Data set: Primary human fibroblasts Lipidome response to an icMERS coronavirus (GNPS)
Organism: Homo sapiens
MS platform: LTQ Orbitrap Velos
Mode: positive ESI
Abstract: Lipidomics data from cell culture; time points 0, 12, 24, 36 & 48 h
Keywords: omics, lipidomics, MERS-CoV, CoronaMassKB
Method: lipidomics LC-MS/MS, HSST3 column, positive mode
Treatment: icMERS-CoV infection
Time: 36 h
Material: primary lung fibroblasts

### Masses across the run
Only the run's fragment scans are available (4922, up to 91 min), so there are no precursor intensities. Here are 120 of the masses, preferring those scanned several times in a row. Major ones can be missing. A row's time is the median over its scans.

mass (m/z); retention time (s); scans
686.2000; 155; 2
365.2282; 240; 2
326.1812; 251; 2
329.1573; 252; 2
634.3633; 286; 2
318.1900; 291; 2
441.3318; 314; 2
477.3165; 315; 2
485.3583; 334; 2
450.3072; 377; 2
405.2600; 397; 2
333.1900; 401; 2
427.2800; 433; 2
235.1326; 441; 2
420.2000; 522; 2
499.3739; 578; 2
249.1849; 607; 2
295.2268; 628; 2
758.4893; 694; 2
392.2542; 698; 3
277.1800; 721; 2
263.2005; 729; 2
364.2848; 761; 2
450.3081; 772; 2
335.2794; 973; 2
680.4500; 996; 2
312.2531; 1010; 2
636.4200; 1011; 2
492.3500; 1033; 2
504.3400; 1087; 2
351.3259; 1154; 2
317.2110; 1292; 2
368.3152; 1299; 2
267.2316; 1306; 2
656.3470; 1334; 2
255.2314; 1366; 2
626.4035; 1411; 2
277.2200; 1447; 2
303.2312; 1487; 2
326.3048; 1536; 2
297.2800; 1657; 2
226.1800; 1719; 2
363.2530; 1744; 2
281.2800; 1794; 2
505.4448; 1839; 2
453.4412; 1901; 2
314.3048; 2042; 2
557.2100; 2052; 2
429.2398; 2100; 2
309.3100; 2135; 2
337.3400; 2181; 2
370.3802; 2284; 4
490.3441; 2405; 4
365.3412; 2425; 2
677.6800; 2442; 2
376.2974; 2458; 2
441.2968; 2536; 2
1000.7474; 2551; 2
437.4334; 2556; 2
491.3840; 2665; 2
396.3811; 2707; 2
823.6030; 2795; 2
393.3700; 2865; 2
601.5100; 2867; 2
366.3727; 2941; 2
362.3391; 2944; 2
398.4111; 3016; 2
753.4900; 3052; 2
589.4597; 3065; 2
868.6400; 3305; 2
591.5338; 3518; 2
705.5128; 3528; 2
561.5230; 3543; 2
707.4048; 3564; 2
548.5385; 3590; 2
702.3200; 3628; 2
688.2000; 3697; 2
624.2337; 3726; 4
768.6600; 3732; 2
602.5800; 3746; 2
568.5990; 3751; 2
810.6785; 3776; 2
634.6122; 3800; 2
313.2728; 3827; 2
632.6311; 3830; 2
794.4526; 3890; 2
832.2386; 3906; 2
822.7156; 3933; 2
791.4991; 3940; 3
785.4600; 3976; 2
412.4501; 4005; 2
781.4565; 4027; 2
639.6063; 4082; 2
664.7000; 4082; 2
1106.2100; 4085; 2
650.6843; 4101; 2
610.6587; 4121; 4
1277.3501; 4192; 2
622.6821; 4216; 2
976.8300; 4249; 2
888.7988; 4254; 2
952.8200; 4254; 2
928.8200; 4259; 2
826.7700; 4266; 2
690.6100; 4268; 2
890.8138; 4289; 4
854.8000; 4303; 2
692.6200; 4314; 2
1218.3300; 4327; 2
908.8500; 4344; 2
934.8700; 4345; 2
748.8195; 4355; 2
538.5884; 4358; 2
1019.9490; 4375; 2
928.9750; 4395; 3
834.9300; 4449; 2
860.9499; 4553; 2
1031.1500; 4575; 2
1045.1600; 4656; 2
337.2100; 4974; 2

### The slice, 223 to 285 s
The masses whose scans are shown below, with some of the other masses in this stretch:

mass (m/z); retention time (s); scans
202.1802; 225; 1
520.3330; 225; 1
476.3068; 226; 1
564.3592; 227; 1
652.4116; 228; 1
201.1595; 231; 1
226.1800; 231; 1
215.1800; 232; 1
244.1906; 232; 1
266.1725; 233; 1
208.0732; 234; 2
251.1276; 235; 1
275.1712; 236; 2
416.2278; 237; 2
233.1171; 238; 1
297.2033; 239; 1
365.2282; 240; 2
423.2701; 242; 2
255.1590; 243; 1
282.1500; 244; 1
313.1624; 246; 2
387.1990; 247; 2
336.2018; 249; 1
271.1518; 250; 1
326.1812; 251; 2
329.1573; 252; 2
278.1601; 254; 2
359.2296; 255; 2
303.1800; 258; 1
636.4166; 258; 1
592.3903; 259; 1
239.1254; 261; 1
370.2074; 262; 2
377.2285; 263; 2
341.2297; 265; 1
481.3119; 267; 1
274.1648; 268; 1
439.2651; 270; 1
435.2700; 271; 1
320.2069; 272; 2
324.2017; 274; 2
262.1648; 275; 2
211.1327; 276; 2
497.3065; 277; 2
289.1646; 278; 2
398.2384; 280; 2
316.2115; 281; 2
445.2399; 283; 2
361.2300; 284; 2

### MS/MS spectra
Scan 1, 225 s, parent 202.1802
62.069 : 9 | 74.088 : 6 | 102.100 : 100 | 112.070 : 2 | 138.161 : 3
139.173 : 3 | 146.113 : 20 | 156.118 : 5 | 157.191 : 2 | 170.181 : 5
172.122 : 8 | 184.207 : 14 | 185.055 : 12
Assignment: Ion formula probably C11H24NO2+. Some main peaks are unassigned, so the spectrum may be mixed.

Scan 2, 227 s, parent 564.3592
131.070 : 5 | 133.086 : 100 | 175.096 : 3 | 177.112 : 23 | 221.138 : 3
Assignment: C24H50O13, seen as [M+NH4]+; assigned to dodecaethylene glycol, OCCOCCOCCOCCOCCOCCOCCOCCOCCOCCOCCOCCO.
Assigned peaks:
131.070 = C6H11O3+
133.086 = C6H13O3+ (*CCOCCOCCO)
177.112 = C8H17O4+ (*CCOCCOCCOCCO)
Chance of each structure for C24H50O13 [M+NH4]+:
dodecaethylene glycol, OCCOCCOCCOCCOCCOCCOCCOCCOCCOCCOCCOCCO 0.92
other 0.08

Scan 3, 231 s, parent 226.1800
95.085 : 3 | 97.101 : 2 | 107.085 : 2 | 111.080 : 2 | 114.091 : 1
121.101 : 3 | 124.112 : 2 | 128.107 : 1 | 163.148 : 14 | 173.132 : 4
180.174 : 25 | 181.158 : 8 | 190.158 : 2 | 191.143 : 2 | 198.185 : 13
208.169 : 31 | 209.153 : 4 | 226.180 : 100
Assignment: Composition C13H24NO2+; not identified further.
Assigned peaks:
95.085 = C7H11+
97.101 = C7H13+
107.085 = C8H11+
111.080 = C7H11O+
114.091 = C6H12NO+
121.101 = C9H13+
124.112 = C8H14N+
163.148 = C12H19+ loss of CH5NO2
173.132 = C13H17+ loss of 2 H2O + NH3
180.174 = C12H22N+ loss of CH2O2
181.158 = C12H21O+ loss of CH3NO
190.158 = C13H20N+ loss of 2 H2O
191.143 = C13H19O+ loss of H2O + NH3
198.185 = C12H24NO+ loss of CO
208.169 = C13H22NO+ loss of H2O
209.153 = C13H21O2+ loss of NH3
226.180 = C13H24NO2+ (precursor)

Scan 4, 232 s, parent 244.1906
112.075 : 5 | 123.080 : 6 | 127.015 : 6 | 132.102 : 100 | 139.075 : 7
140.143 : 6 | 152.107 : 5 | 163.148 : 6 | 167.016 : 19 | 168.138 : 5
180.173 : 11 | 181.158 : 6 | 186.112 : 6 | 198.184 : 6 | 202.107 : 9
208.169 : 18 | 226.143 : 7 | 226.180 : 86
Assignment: C13H26NO3+; most likely C13H25NO3 as [M+H]+. No structure assigned.
Assigned peaks:
112.075 = C6H10NO+
123.080 = C8H11O+
132.102 = C6H14NO2+
140.143 = C9H18N+
163.148 = C12H19+
168.138 = C10H18NO+ loss of C3H8O2
180.173 = C12H22N+ loss of CH2O2 + H2O
181.158 = C12H21O+ loss of CH5NO2
186.112 = C9H16NO3+ loss of C4H10
198.184 = C12H24NO+ loss of CH2O2
208.169 = C13H22NO+ loss of 2 H2O
226.180 = C13H24NO2+ loss of H2O

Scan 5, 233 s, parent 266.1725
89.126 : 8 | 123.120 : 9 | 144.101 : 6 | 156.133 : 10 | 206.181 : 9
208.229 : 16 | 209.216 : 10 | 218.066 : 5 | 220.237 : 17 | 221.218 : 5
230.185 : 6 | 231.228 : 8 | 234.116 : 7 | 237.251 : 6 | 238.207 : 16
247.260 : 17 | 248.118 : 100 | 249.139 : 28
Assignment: Comes out with scan 4, and the two masses fit one molecule, C13H25NO3, as [M+H]+ there and [M+Na]+ here. The ion is then C13H25NNaO3+.

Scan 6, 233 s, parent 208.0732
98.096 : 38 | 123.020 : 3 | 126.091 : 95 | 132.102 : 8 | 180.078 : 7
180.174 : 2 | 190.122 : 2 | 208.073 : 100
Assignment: Low-mass fragments fit 98.096 C6H12N+. Tentative formulas, best first: C7H15NO4P+ 0.44. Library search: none.

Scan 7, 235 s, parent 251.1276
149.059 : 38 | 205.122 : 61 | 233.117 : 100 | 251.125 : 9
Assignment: C14H19O4+; most likely C14H18O4 as [M+H]+. No structure assigned.
Assigned peaks:
149.059 = C9H9O2+
205.122 = C13H17O2+ loss of CH2O2
233.117 = C14H17O3+ loss of H2O
251.125 = C14H19O4+ (precursor)
Chance of each structure for C14H18O4 [M+H]+:
5-(4-ethoxyphenyl)-3-methyl-5-oxopentanoic acid, CCOc1ccc(C(=O)CC(C)CC(=O)O)cc1 0.22
6-(4-ethoxyphenyl)-6-oxohexanoic acid, CCOc1ccc(C(=O)CCCCC(=O)O)cc1 0.17
other 0.61

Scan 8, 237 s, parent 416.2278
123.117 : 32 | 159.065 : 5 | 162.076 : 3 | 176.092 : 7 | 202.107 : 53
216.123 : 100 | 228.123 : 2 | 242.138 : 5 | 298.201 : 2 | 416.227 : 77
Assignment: C20H34NO8+; most likely C20H33NO8 as [M+H]+. No structure assigned.
Assigned peaks:
123.117 = C9H15+
159.065 = C7H11O4+
176.092 = C7H14NO4+
202.107 = C9H16NO4+
216.123 = C10H18NO4+
242.138 = C12H20NO4+
416.227 = C20H34NO8+ (precursor)
Chance of each structure for C20H33NO8 [M+H]+:
COC(=O)CCC(=O)OCCN1C(C)(C)CC(OC(=O)CCC(=O)O)CC1(C)C (in silico) 0.17
other 0.83

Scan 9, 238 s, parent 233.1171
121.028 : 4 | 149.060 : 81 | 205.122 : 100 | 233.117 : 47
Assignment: Comes out with scan 7, and together they fit one molecule, C14H18O4, as [M+H]+ there and [M+H-H2O]+ here. The ion is then C14H17O3+.
Assigned peaks:
121.028 = C7H5O2+
149.060 = C9H9O2+ loss of C5H8O
205.122 = C13H17O2+ loss of CO
233.117 = C14H17O3+ (precursor)

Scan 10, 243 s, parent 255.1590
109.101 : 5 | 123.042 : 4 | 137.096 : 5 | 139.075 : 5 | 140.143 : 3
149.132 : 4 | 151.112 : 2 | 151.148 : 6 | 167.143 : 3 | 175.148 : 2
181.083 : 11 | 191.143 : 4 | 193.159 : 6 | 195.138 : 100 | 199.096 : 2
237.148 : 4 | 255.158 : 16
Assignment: C14H23O4+; most likely C14H22O4 as [M+H]+. No structure assigned.
Assigned peaks:
109.101 = C8H13+
137.096 = C9H13O+
139.075 = C8H11O2+
149.132 = C11H17+
151.148 = C11H19+
191.143 = C13H19O+ loss of CH2O2 + H2O
193.159 = C13H21O+ loss of CH2O3
195.138 = C12H19O2+ loss of C2H4O2
255.158 = C14H23O4+ (precursor)

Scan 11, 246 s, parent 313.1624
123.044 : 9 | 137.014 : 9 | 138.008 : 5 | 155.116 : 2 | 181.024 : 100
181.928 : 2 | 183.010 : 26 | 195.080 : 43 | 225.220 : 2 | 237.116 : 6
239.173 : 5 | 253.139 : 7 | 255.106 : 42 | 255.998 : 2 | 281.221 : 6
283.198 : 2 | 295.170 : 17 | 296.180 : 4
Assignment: Ion formula probably C14H26NaO6+. A better scan would help confirm this. Some main peaks are unassigned, so the spectrum may be mixed.

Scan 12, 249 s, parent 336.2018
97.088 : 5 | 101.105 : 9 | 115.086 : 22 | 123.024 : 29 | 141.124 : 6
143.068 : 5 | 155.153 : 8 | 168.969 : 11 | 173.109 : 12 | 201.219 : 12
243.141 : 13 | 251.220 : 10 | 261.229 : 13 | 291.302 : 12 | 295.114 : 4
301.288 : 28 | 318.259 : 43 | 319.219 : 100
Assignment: Low-mass fragments fit 155.153 C9H19N2+, 115.086 C5H11N2O+. Formula: undetermined. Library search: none.

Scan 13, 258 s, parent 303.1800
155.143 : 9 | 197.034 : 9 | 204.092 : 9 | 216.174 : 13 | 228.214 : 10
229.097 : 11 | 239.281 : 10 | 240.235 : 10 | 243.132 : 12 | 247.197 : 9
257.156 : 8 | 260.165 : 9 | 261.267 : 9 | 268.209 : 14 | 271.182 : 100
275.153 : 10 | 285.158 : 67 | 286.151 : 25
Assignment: Ion formula probably C15H27O6+. Another ion of the same compound would help confirm this. Some main peaks are unassigned, so the spectrum may be mixed.

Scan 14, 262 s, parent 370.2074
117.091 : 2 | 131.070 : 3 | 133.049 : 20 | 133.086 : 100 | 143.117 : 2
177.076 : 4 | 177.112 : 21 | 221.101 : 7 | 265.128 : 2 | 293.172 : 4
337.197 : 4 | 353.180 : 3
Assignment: Formula: undetermined. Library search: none.

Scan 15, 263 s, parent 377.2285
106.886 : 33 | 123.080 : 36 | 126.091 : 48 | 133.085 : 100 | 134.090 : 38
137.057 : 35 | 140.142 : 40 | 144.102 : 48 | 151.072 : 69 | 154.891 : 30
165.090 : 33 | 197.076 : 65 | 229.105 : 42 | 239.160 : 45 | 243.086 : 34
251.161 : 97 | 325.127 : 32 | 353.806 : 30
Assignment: Low-mass fragments fit 140.142 C9H18N+. Tentative formulas, best first: C17H33N2O7+ 0.14. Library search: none.

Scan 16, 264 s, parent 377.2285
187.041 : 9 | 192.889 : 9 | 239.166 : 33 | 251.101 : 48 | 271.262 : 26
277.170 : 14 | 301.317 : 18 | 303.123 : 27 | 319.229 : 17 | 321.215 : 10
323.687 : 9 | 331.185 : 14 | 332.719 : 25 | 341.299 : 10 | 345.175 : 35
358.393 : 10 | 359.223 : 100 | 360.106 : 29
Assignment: Ion formula probably C20H34NaO5+.

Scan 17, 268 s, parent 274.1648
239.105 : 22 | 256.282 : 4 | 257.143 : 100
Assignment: Composition C13H24NO5+; not identified further. A better scan would help confirm this. Some main peaks are unassigned, so the spectrum may be mixed.

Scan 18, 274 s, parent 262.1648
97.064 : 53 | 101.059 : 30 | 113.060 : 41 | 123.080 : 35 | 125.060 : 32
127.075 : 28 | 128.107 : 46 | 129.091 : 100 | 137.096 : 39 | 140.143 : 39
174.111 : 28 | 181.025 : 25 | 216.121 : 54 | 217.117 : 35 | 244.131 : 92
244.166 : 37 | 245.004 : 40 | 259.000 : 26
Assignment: Ion formula probably C12H24NO5+. The call may need more than this one scan.
Assigned peaks:
97.064 = C6H9O+
101.059 = C5H9O2+
113.060 = C6H9O2+
123.080 = C8H11O+
125.060 = C7H9O2+
127.075 = C7H11O2+
129.091 = C7H13O2+
137.096 = C9H13O+
174.111 = C8H16NO3+ loss of C4H8O2
216.121 = C10H18NO4+ loss of C2H6O

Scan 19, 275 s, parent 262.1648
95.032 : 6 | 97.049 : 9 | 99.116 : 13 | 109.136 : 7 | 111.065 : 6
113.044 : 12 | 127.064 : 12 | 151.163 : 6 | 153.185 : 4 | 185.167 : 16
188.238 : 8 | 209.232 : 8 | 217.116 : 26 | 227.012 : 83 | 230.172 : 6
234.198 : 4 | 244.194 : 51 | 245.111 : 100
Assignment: Low-mass fragments fit 111.065 C4H7N4+, 99.116 C7H15+. Formula: undetermined. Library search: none.

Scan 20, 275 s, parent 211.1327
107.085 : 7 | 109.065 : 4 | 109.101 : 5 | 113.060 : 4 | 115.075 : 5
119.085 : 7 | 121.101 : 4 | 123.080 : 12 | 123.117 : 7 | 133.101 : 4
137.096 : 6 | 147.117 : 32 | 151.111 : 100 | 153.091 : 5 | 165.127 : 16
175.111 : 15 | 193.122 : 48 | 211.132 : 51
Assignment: C12H19O3+; most likely C12H18O3 as [M+H]+. No structure assigned.
Assigned peaks:
107.085 = C8H11+
109.101 = C8H13+
113.060 = C6H9O2+ loss of C6H10O
115.075 = C6H11O2+ loss of C6H8O
119.085 = C9H11+ loss of C3H8O3
121.101 = C9H13+ loss of C3H6O3
123.080 = C8H11O+ loss of C4H8O2
123.117 = C9H15+ loss of C3H4O3
133.101 = C10H13+ loss of C2H6O3
137.096 = C9H13O+ loss of C3H6O2
147.117 = C11H15+ loss of CH2O2 + H2O
151.111 = C10H15O+ loss of C2H4O2
153.091 = C9H13O2+ loss of C3H6O
165.127 = C11H17O+ loss of CH2O2
175.111 = C12H15O+ loss of 2 H2O
193.122 = C12H17O2+ loss of H2O
211.132 = C12H19O3+ (precursor)

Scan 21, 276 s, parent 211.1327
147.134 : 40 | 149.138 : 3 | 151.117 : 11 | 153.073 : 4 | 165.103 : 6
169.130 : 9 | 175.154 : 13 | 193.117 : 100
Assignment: Ion formula probably C12H19O3+. A better scan would help confirm this. Some main peaks are unassigned, so the spectrum may be mixed.

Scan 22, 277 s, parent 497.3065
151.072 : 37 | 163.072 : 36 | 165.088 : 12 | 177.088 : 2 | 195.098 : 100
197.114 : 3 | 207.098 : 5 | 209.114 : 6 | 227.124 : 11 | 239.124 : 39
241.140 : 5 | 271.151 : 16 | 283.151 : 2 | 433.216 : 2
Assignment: Tentative formulas, best first: C22H45N2O10+ 0.09. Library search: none.

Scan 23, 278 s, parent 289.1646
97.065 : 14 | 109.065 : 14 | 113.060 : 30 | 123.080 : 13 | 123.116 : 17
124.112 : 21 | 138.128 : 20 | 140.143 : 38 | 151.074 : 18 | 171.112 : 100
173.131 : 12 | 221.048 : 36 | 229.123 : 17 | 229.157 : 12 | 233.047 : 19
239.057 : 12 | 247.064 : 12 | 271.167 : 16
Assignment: Low-mass fragments fit 140.143 C9H18N+, 138.128 C9H16N+, 124.112 C8H14N+. Formula: undetermined. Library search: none.

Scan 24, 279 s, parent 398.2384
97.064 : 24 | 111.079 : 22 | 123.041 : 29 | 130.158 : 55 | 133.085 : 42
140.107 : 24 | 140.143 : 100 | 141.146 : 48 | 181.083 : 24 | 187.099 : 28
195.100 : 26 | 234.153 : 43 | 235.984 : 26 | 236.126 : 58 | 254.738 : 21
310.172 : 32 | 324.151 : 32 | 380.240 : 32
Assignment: Ion formula probably C17H36NO9+. Another ion of the same compound would help confirm this.

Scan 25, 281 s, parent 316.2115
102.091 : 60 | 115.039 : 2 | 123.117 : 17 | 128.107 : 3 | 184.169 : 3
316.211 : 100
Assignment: C16H30NO5+; most likely C16H29NO5 as [M+H]+. No structure assigned.
Assigned peaks:
102.091 = C5H12NO+
123.117 = C9H15+
128.107 = C7H14NO+
184.169 = C11H22NO+
316.211 = C16H30NO5+ (precursor)
Chance of each structure for C16H29NO5 [M+H]+:
COC(=O)CCC(=O)OCCN1C(C)(C)CC(O)CC1(C)C 0.11
CC1(C)CC(OC(=O)CCCC(=O)O)CC(C)(C)N1CCO (in silico) 0.03
COC(=O)CCC(=O)OC1CC(C)(C)N(CCO)C(C)(C)C1 (in silico) 0.03
other 0.83

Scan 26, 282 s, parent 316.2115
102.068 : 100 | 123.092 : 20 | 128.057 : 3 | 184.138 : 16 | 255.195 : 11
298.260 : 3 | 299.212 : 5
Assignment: Composition C16H30NO5+; not identified further. A better scan would help confirm this.
Assigned peaks:
255.195 = C15H27O3+ loss of CH3NO2

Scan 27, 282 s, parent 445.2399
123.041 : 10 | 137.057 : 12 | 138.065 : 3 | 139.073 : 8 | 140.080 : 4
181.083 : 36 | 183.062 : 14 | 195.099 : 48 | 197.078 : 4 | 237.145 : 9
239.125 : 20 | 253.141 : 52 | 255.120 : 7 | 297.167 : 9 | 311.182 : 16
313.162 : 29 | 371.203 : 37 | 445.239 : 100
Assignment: Ion formula probably C20H38NaO9+.
Assigned peaks:
123.041 = C5H8NaO2+
137.057 = C6H10NaO2+
139.073 = C6H12NaO2+
181.083 = C8H14NaO3+
183.062 = C7H12NaO4+
195.099 = C9H16NaO3+
197.078 = C8H14NaO4+
237.145 = C12H22NaO3+
239.125 = C11H20NaO4+
253.141 = C12H22NaO4+
255.120 = C11H20NaO5+
297.167 = C14H26NaO5+
313.162 = C14H26NaO6+
445.239 = C20H38NaO9+ (precursor)

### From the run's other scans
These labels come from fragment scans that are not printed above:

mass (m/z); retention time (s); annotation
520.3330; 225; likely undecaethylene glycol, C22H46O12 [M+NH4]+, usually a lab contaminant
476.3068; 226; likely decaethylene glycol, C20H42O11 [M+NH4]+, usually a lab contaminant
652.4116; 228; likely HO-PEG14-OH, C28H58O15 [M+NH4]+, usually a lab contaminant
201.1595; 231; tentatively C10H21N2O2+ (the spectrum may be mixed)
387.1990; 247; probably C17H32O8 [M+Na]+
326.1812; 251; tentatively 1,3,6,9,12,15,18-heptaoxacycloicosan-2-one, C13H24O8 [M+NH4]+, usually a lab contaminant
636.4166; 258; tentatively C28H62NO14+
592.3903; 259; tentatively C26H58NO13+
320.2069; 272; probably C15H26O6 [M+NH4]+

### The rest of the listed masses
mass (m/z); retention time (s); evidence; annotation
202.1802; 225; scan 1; tentatively C11H24NO2+ (the spectrum may be mixed)
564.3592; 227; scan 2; dodecaethylene glycol, C24H50O13 [M+NH4]+, usually a lab contaminant
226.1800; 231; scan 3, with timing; probably [M+H-H2O]+ of the molecule that gives 244.1906 (C13H25NO3)
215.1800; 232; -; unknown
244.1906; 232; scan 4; probably C13H25NO3 [M+H]+
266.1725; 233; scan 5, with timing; probably [M+Na]+ of the molecule that gives 244.1906 (C13H25NO3)
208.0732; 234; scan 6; unknown
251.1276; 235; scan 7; probably C14H18O4 [M+H]+
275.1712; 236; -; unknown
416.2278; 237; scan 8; probably C20H33NO8 [M+H]+
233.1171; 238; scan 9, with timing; probably [M+H-H2O]+ of the molecule that gives 251.1276 (C14H18O4)
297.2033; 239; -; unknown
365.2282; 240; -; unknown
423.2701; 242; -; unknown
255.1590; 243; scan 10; probably C14H22O4 [M+H]+
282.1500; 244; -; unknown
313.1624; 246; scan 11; tentatively C14H26NaO6+ (the spectrum may be mixed)
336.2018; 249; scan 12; unknown
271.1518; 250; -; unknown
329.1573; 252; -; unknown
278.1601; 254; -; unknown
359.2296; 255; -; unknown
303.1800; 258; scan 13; tentatively C15H27O6+ (the spectrum may be mixed)
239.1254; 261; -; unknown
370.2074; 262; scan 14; unknown
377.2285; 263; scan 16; tentatively C20H34NaO5+
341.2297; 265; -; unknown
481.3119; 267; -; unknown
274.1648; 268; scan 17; probably C13H24NO5+ (the spectrum may be mixed)
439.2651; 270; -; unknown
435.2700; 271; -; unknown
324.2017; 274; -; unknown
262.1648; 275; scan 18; tentatively C12H24NO5+
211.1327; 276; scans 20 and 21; probably C12H18O3 [M+H]+
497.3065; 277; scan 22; unknown
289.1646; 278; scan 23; unknown
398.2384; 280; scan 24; tentatively C17H36NO9+
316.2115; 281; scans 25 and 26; probably C16H29NO5 [M+H]+
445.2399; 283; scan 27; tentatively C20H38NaO9+
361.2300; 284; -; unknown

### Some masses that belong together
- At 232 s, 3 masses probably come from one molecule, C13H25NO3: 244.1906 [M+H]+, 266.1725 [M+Na]+ and 226.1800 [M+H-H2O]+.
- At 235 s, 2 masses probably come from one molecule, C14H18O4: 251.1276 [M+H]+ and 233.1171 [M+H-H2O]+.